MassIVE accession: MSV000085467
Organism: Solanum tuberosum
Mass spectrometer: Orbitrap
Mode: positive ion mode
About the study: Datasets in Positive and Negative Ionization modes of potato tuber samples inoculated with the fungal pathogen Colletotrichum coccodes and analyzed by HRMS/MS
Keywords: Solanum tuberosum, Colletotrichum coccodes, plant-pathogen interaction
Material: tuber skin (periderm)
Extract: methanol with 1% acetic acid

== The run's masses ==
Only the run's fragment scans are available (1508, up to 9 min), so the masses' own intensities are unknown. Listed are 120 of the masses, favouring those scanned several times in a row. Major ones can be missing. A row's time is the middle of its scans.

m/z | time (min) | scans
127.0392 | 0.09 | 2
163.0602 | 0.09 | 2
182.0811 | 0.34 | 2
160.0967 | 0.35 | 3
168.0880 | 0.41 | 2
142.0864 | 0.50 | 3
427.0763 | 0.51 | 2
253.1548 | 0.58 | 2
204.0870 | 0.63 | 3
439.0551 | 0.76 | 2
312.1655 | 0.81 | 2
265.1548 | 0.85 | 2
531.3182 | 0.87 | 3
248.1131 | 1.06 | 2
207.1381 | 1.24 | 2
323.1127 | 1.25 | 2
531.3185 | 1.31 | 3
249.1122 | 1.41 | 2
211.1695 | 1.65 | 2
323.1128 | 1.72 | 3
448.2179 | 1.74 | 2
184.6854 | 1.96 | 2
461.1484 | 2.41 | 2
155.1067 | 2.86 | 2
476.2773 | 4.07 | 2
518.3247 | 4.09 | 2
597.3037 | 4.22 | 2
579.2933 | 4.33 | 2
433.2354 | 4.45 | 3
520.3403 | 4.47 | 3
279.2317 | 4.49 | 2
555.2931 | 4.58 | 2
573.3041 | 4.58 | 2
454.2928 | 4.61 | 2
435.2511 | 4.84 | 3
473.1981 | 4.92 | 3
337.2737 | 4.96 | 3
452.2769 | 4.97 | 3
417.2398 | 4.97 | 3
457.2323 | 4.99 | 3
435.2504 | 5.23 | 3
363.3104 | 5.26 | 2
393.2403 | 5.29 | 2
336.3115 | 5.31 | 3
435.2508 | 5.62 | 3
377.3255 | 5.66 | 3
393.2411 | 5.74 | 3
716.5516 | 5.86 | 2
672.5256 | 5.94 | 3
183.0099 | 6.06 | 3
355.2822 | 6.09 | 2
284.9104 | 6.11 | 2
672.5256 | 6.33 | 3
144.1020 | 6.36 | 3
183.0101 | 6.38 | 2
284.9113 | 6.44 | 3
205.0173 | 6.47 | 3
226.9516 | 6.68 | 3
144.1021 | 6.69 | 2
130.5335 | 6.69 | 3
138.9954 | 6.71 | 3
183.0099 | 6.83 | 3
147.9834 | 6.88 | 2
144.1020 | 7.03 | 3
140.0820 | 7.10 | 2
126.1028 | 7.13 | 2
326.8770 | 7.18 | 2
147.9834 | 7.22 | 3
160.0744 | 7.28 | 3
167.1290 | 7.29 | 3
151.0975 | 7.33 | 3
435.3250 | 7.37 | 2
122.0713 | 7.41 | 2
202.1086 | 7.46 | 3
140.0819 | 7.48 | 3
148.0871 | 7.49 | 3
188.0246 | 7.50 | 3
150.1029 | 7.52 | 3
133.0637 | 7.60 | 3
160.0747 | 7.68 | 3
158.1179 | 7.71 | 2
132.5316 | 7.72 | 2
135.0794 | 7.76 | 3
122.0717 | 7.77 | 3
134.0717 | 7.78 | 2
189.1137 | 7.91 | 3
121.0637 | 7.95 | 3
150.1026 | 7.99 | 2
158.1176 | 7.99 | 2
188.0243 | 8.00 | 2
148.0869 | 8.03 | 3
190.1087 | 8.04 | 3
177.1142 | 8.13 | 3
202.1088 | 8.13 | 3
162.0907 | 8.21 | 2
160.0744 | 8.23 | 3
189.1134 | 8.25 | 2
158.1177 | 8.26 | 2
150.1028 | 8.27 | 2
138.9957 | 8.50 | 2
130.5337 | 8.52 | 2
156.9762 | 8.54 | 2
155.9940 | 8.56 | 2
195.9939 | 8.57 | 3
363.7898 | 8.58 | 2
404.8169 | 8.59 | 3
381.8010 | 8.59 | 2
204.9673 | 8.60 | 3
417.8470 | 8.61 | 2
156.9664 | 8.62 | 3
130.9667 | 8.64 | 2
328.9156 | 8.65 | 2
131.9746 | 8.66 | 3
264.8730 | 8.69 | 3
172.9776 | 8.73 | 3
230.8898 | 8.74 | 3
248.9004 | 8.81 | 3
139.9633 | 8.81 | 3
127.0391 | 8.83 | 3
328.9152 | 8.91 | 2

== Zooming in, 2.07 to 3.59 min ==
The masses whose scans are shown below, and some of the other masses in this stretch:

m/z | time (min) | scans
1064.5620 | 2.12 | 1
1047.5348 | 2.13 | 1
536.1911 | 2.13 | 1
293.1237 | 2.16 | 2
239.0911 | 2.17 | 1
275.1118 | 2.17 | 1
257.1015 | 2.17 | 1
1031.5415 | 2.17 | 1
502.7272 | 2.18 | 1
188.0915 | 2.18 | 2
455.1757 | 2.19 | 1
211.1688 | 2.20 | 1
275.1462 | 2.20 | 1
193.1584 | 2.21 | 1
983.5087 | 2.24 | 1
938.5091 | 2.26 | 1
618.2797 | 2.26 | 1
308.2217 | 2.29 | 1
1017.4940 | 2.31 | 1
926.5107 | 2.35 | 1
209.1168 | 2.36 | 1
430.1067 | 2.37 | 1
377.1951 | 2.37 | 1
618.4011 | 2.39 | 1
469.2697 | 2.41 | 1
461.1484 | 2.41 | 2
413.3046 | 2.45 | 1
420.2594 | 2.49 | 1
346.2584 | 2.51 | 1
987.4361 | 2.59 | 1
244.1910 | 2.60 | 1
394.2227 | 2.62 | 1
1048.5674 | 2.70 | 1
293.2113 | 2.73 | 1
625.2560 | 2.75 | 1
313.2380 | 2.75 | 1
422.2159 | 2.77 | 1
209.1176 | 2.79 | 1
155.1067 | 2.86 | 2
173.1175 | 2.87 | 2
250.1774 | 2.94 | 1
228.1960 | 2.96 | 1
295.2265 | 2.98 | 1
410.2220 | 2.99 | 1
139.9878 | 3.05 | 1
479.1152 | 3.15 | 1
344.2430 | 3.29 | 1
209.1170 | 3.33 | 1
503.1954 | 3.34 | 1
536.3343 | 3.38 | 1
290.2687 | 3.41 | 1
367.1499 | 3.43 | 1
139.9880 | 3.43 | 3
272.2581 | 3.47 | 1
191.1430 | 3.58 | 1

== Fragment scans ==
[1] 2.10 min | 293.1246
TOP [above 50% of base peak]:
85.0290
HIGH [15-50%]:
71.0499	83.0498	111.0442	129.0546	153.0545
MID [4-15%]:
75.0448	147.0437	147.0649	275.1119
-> Best ion formula, uncertain: C12H21O8+. A better scan would help confirm this. Confidence 0.58.
Peak assignments:
  275.1119 C12H19O7+ loss of H2O
  153.0545 C8H9O3+
  147.0649 C6H11O4+ loss of C6H10O4
  147.0437 C9H7O2+
  129.0546 C6H9O3+ loss of C6H12O5
  111.0442 C6H7O2+ loss of C6H14O6
  85.0290 C4H5O2+
  83.0498 C5H7O+
  75.0448 C3H7O2+
  71.0499 C4H7O+

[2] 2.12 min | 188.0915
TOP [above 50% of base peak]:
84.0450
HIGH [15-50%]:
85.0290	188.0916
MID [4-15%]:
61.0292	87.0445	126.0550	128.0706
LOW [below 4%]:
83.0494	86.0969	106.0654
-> Ion formula C8H14NO4+; adduct and structure open. Confidence 1.00.
Peak assignments:
  188.0916 C8H14NO4+ (precursor)
  128.0706 C6H10NO2+ loss of C2H4O2
  126.0550 C6H8NO2+ loss of C2H6O2
  87.0445 C4H7O2+ loss of C4H7NO2
  85.0290 C4H5O2+ loss of C4H9NO2
  84.0450 C4H6NO+ loss of C4H8O3
  61.0292 C2H5O2+ loss of C6H9NO2

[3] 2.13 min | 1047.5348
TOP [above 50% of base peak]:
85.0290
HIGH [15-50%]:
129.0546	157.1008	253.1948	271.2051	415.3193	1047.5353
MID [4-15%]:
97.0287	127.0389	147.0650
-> Ion formula C51H83O22+; adduct and structure open. Confidence 1.00.
Peak assignments:
  1047.5353 C51H83O22+ (precursor)
  415.3193 C27H43O3+
  271.2051 C19H27O+
  253.1948 C19H25+
  157.1008 C12H13+
  147.0650 C6H11O4+
  129.0546 C6H9O3+
  127.0389 C6H7O3+
  97.0287 C5H5O2+
  85.0290 C4H5O2+

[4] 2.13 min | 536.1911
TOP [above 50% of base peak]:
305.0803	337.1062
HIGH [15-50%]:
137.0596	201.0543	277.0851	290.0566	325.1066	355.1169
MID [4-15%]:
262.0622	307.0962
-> Best ion formula, uncertain: C29H30NO9+. Confidence 0.88.
Peak assignments:
  355.1169 C20H19O6+ loss of C9H11NO3
  337.1062 C20H17O5+ loss of C9H13NO4
  325.1066 C19H17O5+
  307.0962 C19H15O4+
  305.0803 C19H13O4+
  290.0566 C18H10O4+•
  277.0851 C18H13O3+
  262.0622 C17H10O3+•
  201.0543 C12H9O3+
  137.0596 C8H9O2+

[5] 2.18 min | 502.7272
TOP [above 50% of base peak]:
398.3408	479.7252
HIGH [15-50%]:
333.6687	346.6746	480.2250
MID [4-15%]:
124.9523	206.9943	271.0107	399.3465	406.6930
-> Likely inorganic or metal-containing ion. Confidence 0.80.

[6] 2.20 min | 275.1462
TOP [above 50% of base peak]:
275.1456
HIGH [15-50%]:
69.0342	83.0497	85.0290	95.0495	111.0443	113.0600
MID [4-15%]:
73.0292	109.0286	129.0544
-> Small ions: 95.0495 C6H7O+, 83.0497 C5H7O+, 73.0292 C3H5O2+, 69.0342 C4H5O+.

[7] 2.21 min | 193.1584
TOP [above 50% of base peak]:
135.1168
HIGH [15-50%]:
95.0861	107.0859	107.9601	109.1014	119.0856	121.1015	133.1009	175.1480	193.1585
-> Ion formula C13H21O+; adduct and structure open. Confidence 1.00.
Peak assignments:
  193.1585 C13H21O+ (precursor)
  175.1480 C13H19+ loss of H2O
  135.1168 C10H15+ loss of C3H6O
  133.1009 C10H13+ loss of C3H8O
  121.1015 C9H13+ loss of C4H8O
  119.0856 C9H11+ loss of C4H10O
  109.1014 C8H13+ loss of C5H8O
  107.0859 C8H11+ loss of C5H10O
  95.0861 C7H11+ loss of C6H10O

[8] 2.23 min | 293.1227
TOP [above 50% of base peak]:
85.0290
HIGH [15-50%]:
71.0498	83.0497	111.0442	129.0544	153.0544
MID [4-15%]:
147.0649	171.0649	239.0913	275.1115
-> Ion formula C12H21O8+; adduct and structure open. Confidence 1.00.
Peak assignments:
  239.0913 C12H15O5+ loss of 3 H2O
  171.0649 C8H11O4+ loss of C4H10O4
  153.0544 C8H9O3+
  147.0649 C6H11O4+ loss of C6H10O4
  129.0544 C6H9O3+ loss of C6H12O5
  111.0442 C6H7O2+ loss of C6H14O6
  85.0290 C4H5O2+
  83.0497 C5H7O+
  71.0498 C4H7O+

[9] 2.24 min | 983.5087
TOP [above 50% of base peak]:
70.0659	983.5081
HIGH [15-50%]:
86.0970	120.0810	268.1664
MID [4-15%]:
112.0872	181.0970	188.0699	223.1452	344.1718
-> Best ion formula, uncertain: C49H67N12O10+. Confidence 0.58.
Peak assignments:
  983.5081 C49H67N12O10+ (precursor)
  268.1664 C13H22N3O3+
  223.1452 C12H19N2O2+
  188.0699 C9H8N4O+•
  181.0970 C9H13N2O2+
  120.0810 C8H10N+
  112.0872 C5H10N3+
  86.0970 C5H12N+
  70.0659 C4H8N+

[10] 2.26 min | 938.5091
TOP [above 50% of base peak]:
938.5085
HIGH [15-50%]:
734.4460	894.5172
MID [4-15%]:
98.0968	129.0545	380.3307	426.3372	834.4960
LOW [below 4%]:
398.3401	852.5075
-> Precursor loses CO2 to 894.5172, C3H2O3 to 852.5075. Small ions: 98.0968 C6H12N+.

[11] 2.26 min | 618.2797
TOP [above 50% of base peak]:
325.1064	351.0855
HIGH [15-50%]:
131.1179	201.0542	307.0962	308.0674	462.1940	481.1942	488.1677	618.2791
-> No confident match or formula.

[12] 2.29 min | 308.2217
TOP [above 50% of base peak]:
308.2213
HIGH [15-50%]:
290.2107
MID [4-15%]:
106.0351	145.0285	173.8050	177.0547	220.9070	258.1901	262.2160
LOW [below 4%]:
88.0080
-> [M+H]+ of C18H29NO3; best candidate, uncertain: O=C(O)CC1(CN2CC3(CCCCC3)CC2=O)CCCCC1. Confidence 0.59.
Peak assignments:
  308.2213 C18H30NO3+ (precursor)
  290.2107 C18H28NO2+ loss of H2O
  262.2160 C17H28NO+ loss of CH2O2
  145.0285 C9H5O2+
Possible structures for C18H29NO3 [M+H]+ (probability):
  O=C(O)CC1(CN2CC3(CCCCC3)CC2=O)CCCCC1, p=0.59
  something else, p=0.41

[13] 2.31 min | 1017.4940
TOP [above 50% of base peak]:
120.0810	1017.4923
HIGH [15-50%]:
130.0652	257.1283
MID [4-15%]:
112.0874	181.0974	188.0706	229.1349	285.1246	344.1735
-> Best ion formula, uncertain: C52H65N12O10+. Confidence 0.66.
Peak assignments:
  1017.4923 C52H65N12O10+ (precursor)
  285.1246 C16H17N2O3+
  257.1283 C15H17N2O2+
  229.1349 C14H17N2O+
  188.0706 C11H10NO2+
  181.0974 C9H13N2O2+
  130.0652 C9H8N+
  120.0810 C8H10N+
  112.0874 C5H10N3+

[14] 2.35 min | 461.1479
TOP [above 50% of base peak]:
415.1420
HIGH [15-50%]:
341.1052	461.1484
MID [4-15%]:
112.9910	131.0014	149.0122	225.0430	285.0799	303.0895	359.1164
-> Precursor loses CH2O2 to 415.1420. Tentative formulas, best first: C23H26ClN2O6+, score 0.21.

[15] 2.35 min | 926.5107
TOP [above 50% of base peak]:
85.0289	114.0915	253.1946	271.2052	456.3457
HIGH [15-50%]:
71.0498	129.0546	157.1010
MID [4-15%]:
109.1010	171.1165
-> Best ion formula, uncertain: C47H76NO17+. Confidence 0.69.
Peak assignments:
  271.2052 C19H27O+
  253.1946 C19H25+
  171.1165 C13H15+
  157.1010 C12H13+
  129.0546 C6H9O3+
  114.0915 C6H12NO+
  109.1010 C8H13+
  85.0289 C4H5O2+
  71.0498 C4H7O+
Possible structures for C47H75NO17 [M+H]+ (probability):
  CC(=O)N1CC(C)CCC12OC1CC3C4CC=C5CC(OC6OC(CO)C(O)C(OC7OC(CO)C(O)C(O)C7O)C6OC6OC(C)C(O)C(O)C6O)CCC5(C)C4CCC3(C)C1C2C (in silico), p=0.11
  CC(=O)OCC1OC(OC2C(CO)OC(OC3CCC4(C)C(=CCC5C4CCC4(C)C5CC5OC6(CCC(C)CN6)C(C)C54)C3)C(OC3OC(C)C(O)C(O)C3O)C2O)C(O)C(O)C1O, p=0.03
  something else, p=0.86

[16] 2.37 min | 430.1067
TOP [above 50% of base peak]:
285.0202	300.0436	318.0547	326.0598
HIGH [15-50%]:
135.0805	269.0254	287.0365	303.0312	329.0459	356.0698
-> Tentative formulas, best first: C20H20N3O6S+, score 0.77. If right, neutral C20H19N3O6S, [M+H]+. If C20H20N3O6S+: fragment formulas: 356.0698 C17H14N3O4S+, 326.0598 C16H12N3O3S+, 318.0547 C14H12N3O4S+, 300.0436 C14H10N3O3S+, 135.0805 C9H11O+.

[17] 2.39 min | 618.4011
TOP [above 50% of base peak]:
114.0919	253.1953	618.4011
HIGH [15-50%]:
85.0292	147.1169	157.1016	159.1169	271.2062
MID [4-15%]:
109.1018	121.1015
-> Likely formula C35H55NO8 ([M+H]+, ion C35H56NO8+). Confidence 0.97.
Peak assignments:
  618.4011 C35H56NO8+ (precursor)
  271.2062 C19H27O+
  253.1953 C19H25+
  159.1169 C12H15+
  157.1016 C12H13+
  147.1169 C11H15+
  121.1015 C9H13+
  114.0919 C6H12NO+
  109.1018 C8H13+
  85.0292 C4H5O2+
Possible structures for C35H55NO8 [M+H]+ (probability):
  CC(=O)N1CC(C)CCC12OC1CC3C4CC=C5CC(OC6OC(CO)C(O)C(O)C6O)CCC5(C)C4CCC3(C)C1C2C (in silico), p=0.21
  something else, p=0.79

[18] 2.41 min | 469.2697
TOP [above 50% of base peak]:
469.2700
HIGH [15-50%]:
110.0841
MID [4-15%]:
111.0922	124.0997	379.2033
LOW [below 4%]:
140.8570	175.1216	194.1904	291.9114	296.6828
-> Small ions: 111.0922 C6H11N2+. Tentative formulas, best first: C27H37N2O5+, score 0.35.

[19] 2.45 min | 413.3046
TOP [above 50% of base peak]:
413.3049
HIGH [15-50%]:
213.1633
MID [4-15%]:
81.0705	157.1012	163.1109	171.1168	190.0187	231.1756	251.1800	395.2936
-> Likely formula C27H40O3 ([M+H]+, ion C27H41O3+). Confidence 0.82. Class: Steroids and steroid derivatives.
Peak assignments:
  413.3049 C27H41O3+ (precursor)
  395.2936 C27H39O2+ loss of H2O
  251.1800 C19H23+ loss of C8H18O3
  231.1756 C16H23O+ loss of C11H18O2
  213.1633 C16H21+
  171.1168 C13H15+
  157.1012 C12H13+
  81.0705 C6H9+
Possible structures for C27H40O3 [M+H]+ (probability):
  Calcipotriol, C=C1C(=CC=C2CCCC3(C)C2CCC3C(C)C=CC(O)C2CC2)CC(O)CC1O, p=0.32
  CC(CO)CC1=C2CC3C4CC=C5CC(O)CCC5(C)C4CCC3(C)C2C(C)C1=O, p=0.12
  C=C1C(=CC=C2CCCC3(C)C2CCC3C(C)C=C=CC(C)(C)O)CC(O)CC1O, p=0.08
  CC(C)C(=O)C=CC(C)C1CCC2C3C(=O)C=C4CC(O)CCC4(C)C3CCC12C, p=0.05
  something else, p=0.43

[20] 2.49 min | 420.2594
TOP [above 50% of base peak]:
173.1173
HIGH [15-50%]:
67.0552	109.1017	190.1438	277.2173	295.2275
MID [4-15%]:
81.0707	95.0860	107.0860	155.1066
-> Best ion formula, uncertain: C20H38NO8+. Confidence 0.54.
Peak assignments:
  295.2275 C18H31O3+ loss of C2H7NO5
  277.2173 C18H29O2+
  190.1438 C9H20NO3+
  173.1173 C9H17O3+
  155.1066 C9H15O2+
  109.1017 C8H13+
  107.0860 C8H11+
  95.0860 C7H11+
  81.0707 C6H9+
  67.0552 C5H7+

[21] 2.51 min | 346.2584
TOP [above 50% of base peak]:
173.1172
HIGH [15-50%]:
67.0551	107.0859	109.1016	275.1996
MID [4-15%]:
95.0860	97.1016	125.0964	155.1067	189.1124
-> Likely formula C18H32O5 ([M+NH4]+, ion C18H36NO5+). Confidence 0.86.
Peak assignments:
  189.1124 C9H17O4+ loss of C9H19NO
  173.1172 C9H17O3+ loss of C9H19NO2
  155.1067 C9H15O2+ loss of C9H21NO3
  125.0964 C8H13O+
  109.1016 C8H13+
  107.0859 C8H11+
  97.1016 C7H13+
  95.0860 C7H11+
  67.0551 C5H7+

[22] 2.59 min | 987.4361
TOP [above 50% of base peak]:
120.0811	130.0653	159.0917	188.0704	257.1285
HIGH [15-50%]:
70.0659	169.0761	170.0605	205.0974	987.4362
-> Best ion formula, uncertain: C51H59N10O11+. Confidence 0.58.
Peak assignments:
  987.4362 C51H59N10O11+ (precursor)
  257.1285 C15H17N2O2+
  205.0974 C11H13N2O2+
  188.0704 C11H10NO2+
  170.0605 C11H8NO+
  169.0761 C11H9N2+
  159.0917 C10H11N2+
  130.0653 C9H8N+
  120.0811 C8H10N+
  70.0659 C4H8N+

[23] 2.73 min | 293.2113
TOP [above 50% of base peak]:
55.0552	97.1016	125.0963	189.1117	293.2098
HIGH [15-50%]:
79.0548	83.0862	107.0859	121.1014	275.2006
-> Ion formula C18H29O3+; adduct and structure open. A better scan would help confirm this. Confidence 0.98.
Peak assignments:
  293.2098 C18H29O3+ (precursor)
  275.2006 C18H27O2+ loss of H2O
  125.0963 C8H13O+ loss of C10H16O2
  121.1014 C9H13+ loss of C9H16O3
  107.0859 C8H11+ loss of C10H18O3
  97.1016 C7H13+ loss of C11H16O3
  83.0862 C6H11+
  79.0548 C6H7+
  55.0552 C4H7+

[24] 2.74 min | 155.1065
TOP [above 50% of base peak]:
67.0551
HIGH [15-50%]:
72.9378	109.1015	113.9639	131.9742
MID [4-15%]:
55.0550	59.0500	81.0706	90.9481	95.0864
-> Likely formula C9H14O2 ([M+H]+, ion C9H15O2+). Confidence 0.90.
Peak assignments:
  109.1015 C8H13+ loss of CH2O2
  95.0864 C7H11+ loss of C2H4O2
  81.0706 C6H9+ loss of C3H6O2
  67.0551 C5H7+ loss of C4H8O2
  59.0500 C3H7O+ loss of C6H8O
  55.0550 C4H7+ loss of C5H8O2

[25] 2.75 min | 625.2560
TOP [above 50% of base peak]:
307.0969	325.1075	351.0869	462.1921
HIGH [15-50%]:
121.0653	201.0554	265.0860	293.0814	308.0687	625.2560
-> [M+H]+ of C36H36N2O8; probably Grossamide or its isomer, COc1cc(C2Oc3c(OC)cc(C=CC(=O)NCCc4ccc(O)cc4)cc3C2C(=O)NCCc2ccc(O)cc2)ccc1O or a near isomer. Confidence 0.85.
Peak assignments:
  625.2560 C36H37N2O8+ (precursor)
  462.1921 C27H28NO6+ loss of C9H9NO2
  351.0869 C20H15O6+
  325.1075 C19H17O5+
  308.0687 C18H12O5+•
  307.0969 C19H15O4+
  293.0814 C18H13O4+
  265.0860 C17H13O3+
  201.0554 C12H9O3+
  121.0653 C8H9O+
Possible structures for C36H36N2O8 [M+H]+ (probability):
  Grossamide or its isomer, COc1cc(C2Oc3c(OC)cc(C=CC(=O)NCCc4ccc(O)cc4)cc3C2C(=O)NCCc2ccc(O)cc2)ccc1O, p=0.36
  COc1cc(C=C(C(=O)NCCc2ccc(O)cc2)C(=Cc2ccc(O)c(OC)c2)C(=O)NCCc2ccc(O)cc2)ccc1O, p=0.05
  COc1cc(O)cc(C2Oc3c(OC)cc(C=CC(=O)NCCc4ccc(O)cc4)cc3C2C(=O)NCCc2ccc(O)cc2)c1, p=0.03
  something else, p=0.56

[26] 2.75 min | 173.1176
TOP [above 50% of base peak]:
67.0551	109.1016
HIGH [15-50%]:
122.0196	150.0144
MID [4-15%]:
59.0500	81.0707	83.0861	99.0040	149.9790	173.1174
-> Likely formula C9H16O3 ([M+H]+, ion C9H17O3+). Confidence 0.96.
Peak assignments:
  173.1174 C9H17O3+ (precursor)
  109.1016 C8H13+ loss of CH2O2 + H2O
  83.0861 C6H11+ loss of C3H6O3
  81.0707 C6H9+ loss of C3H8O3
  67.0551 C5H7+ loss of C4H10O3
  59.0500 C3H7O+ loss of C6H10O2
Possible structures for C9H16O3 [M+H]+ (probability):
  FA 9:1+1O, O=CCCCCCCCC(=O)O, p=0.11
  something else, p=0.89

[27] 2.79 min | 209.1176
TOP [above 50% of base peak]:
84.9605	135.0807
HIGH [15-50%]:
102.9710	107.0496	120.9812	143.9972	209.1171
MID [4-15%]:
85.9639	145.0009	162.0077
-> Ion formula C12H17O3+; adduct and structure open. May be an in-source fragment. Much of the strong signal is not assigned to this ion.

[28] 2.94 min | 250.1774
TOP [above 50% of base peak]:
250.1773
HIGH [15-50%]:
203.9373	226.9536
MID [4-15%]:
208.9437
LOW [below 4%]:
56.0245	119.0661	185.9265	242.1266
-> Ion formula C13H25NNaO2+; adduct and structure open. Another ion of the same compound would help confirm this.

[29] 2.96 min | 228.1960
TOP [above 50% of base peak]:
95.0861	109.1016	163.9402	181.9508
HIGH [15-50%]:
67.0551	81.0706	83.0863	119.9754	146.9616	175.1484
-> Ion formula C13H26NO2+; adduct and structure open.

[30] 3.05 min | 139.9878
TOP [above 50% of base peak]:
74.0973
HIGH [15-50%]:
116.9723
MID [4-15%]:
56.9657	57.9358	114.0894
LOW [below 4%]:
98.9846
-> Likely inorganic or metal-containing ion. A better scan would help confirm this. Confidence 0.78.

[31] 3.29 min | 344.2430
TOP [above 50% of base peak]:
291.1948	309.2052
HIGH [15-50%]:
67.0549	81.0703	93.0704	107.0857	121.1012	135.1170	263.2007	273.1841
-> Likely formula C18H30O5 ([M+NH4]+, ion C18H34NO5+). Confidence 0.97.
Peak assignments:
  309.2052 C18H29O4+ loss of H2O + NH3
  291.1948 C18H27O3+ loss of 2 H2O + NH3
  273.1841 C18H25O2+
  263.2007 C17H27O2+
  135.1170 C10H15+
  121.1012 C9H13+
  107.0857 C8H11+
  93.0704 C7H9+
  81.0703 C6H9+
  67.0549 C5H7+

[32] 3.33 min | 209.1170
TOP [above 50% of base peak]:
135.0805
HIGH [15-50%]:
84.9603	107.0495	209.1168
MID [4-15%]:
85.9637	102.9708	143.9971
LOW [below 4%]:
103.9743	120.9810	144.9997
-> Best ion formula, uncertain: C12H17O3+. This spectrum alone may not be enough to confirm it. Confidence 0.84.
Peak assignments:
  209.1168 C12H17O3+ (precursor)
  135.0805 C9H11O+ loss of C3H6O2
  107.0495 C7H7O+ loss of C5H10O2

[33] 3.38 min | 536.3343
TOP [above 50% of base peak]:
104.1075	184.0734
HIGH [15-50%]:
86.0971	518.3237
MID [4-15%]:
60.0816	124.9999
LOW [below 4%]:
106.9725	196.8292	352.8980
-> Tentatively the lipid LPC 18:2;O (C26H50NO8P, [M+H]+). Confidence 0.95.
Peak assignments:
  518.3237 C26H49NO7P+ loss of H2O
  184.0734 C5H15NO4P+
  124.9999 C2H6O4P+
  104.1075 C5H14NO+
  86.0971 C5H12N+
  60.0816 C3H10N+

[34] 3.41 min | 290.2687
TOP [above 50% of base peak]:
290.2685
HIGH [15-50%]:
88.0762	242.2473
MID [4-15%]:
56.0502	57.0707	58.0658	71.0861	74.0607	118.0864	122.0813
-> Likely formula C16H35NO3 ([M+H]+, ion C16H36NO3+). Confidence 0.89.
Peak assignments:
  290.2685 C16H36NO3+ (precursor)
  242.2473 C15H32NO+ loss of CH4O2
  122.0813 C4H12NO3+ loss of C12H24
  118.0864 C5H12NO2+ loss of C11H24O
  88.0762 C4H10NO+
  74.0607 C3H8NO+
  71.0861 C5H11+
  58.0658 C3H8N+
  57.0707 C4H9+
  56.0502 C3H6N+
Possible structures for C16H35NO3 [M+H]+ (probability):
  N,N-bis(2-hydroxyethyl)dodecan-1-amine oxide, CCCCCCCCCCCC[N+]([O-])(CCO)CCO, p=0.49
  something else, p=0.51

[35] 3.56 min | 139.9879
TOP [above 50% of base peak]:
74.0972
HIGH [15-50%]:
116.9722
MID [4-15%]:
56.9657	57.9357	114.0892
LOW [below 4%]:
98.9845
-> Likely inorganic or metal-containing ion. A better scan would help confirm this. Confidence 0.78.

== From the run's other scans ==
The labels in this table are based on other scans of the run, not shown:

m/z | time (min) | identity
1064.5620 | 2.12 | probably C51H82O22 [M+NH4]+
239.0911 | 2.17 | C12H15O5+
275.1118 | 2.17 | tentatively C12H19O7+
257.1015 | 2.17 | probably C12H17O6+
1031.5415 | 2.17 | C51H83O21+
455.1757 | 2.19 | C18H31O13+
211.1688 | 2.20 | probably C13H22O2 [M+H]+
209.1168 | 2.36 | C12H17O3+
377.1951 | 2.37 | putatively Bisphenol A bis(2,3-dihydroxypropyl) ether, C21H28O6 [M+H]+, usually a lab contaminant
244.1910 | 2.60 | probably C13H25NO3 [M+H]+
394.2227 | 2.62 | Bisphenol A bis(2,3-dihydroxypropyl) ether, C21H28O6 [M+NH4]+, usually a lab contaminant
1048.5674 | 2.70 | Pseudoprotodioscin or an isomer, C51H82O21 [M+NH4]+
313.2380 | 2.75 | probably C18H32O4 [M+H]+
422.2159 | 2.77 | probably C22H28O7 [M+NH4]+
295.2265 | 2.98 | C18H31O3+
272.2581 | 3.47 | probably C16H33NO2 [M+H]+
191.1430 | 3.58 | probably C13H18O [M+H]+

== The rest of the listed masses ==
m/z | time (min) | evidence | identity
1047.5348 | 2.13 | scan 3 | C51H83O22+
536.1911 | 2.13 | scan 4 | tentatively C29H30NO9+
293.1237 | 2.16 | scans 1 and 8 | tentatively C12H21O8+
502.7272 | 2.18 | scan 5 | probably an inorganic or metal-containing ion
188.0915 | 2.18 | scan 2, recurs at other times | C8H14NO4+ (perhaps background, or a peak's tail)
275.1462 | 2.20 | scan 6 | unassigned
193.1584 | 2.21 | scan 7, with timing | probably [M+H-H2O]+ of the molecule that gives 211.1688 (C13H22O2)
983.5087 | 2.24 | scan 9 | tentatively C49H67N12O10+
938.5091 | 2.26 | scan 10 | unassigned
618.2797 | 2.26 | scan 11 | unassigned
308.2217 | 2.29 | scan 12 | tentatively O=C(O)CC1(CN2CC3(CCCCC3)CC2=O)CCCCC1, C18H29NO3 [M+H]+
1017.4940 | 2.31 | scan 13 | tentatively C52H65N12O10+
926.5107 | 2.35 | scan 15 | tentatively C47H76NO17+
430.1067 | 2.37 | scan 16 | unassigned
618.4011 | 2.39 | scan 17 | probably C35H55NO8 [M+H]+
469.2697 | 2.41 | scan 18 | unassigned
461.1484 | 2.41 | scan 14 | unassigned
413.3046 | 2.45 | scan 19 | probably C27H40O3 [M+H]+
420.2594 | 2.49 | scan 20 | tentatively C20H38NO8+
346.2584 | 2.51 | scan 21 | probably C18H32O5 [M+NH4]+
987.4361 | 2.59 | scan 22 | tentatively C51H59N10O11+
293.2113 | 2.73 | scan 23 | probably C18H29O3+
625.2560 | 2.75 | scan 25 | likely Grossamide or its isomer, C36H36N2O8 [M+H]+
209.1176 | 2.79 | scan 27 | probably C12H17O3+ (the spectrum may be mixed)
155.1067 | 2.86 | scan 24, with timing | probably [M+H-H2O]+ of the molecule that gives 173.1175 (C9H16O3)
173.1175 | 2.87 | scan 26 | probably C9H16O3 [M+H]+
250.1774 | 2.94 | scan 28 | probably C13H25NNaO2+
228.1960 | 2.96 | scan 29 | probably C13H26NO2+
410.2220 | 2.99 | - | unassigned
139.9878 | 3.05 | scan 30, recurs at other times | probably an inorganic or metal-containing ion (perhaps background, or a peak's tail)
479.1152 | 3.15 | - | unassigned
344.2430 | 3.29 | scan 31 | probably C18H30O5 [M+NH4]+
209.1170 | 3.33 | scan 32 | tentatively C12H17O3+
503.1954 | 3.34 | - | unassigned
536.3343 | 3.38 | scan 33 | tentatively LPC 18:2;O, C26H50NO8P [M+H]+
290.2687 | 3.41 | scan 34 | probably C16H35NO3 [M+H]+
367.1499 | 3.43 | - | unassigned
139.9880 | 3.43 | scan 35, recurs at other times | probably an inorganic or metal-containing ion (perhaps background, or a peak's tail)

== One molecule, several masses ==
- At 2.20 min, 2 masses probably come from one molecule, C13H22O2: 211.1688 [M+H]+ and 193.1584 [M+H-H2O]+.
- At 2.87 min, 2 masses probably come from one molecule, C9H16O3: 173.1175 [M+H]+ and 155.1067 [M+H-H2O]+.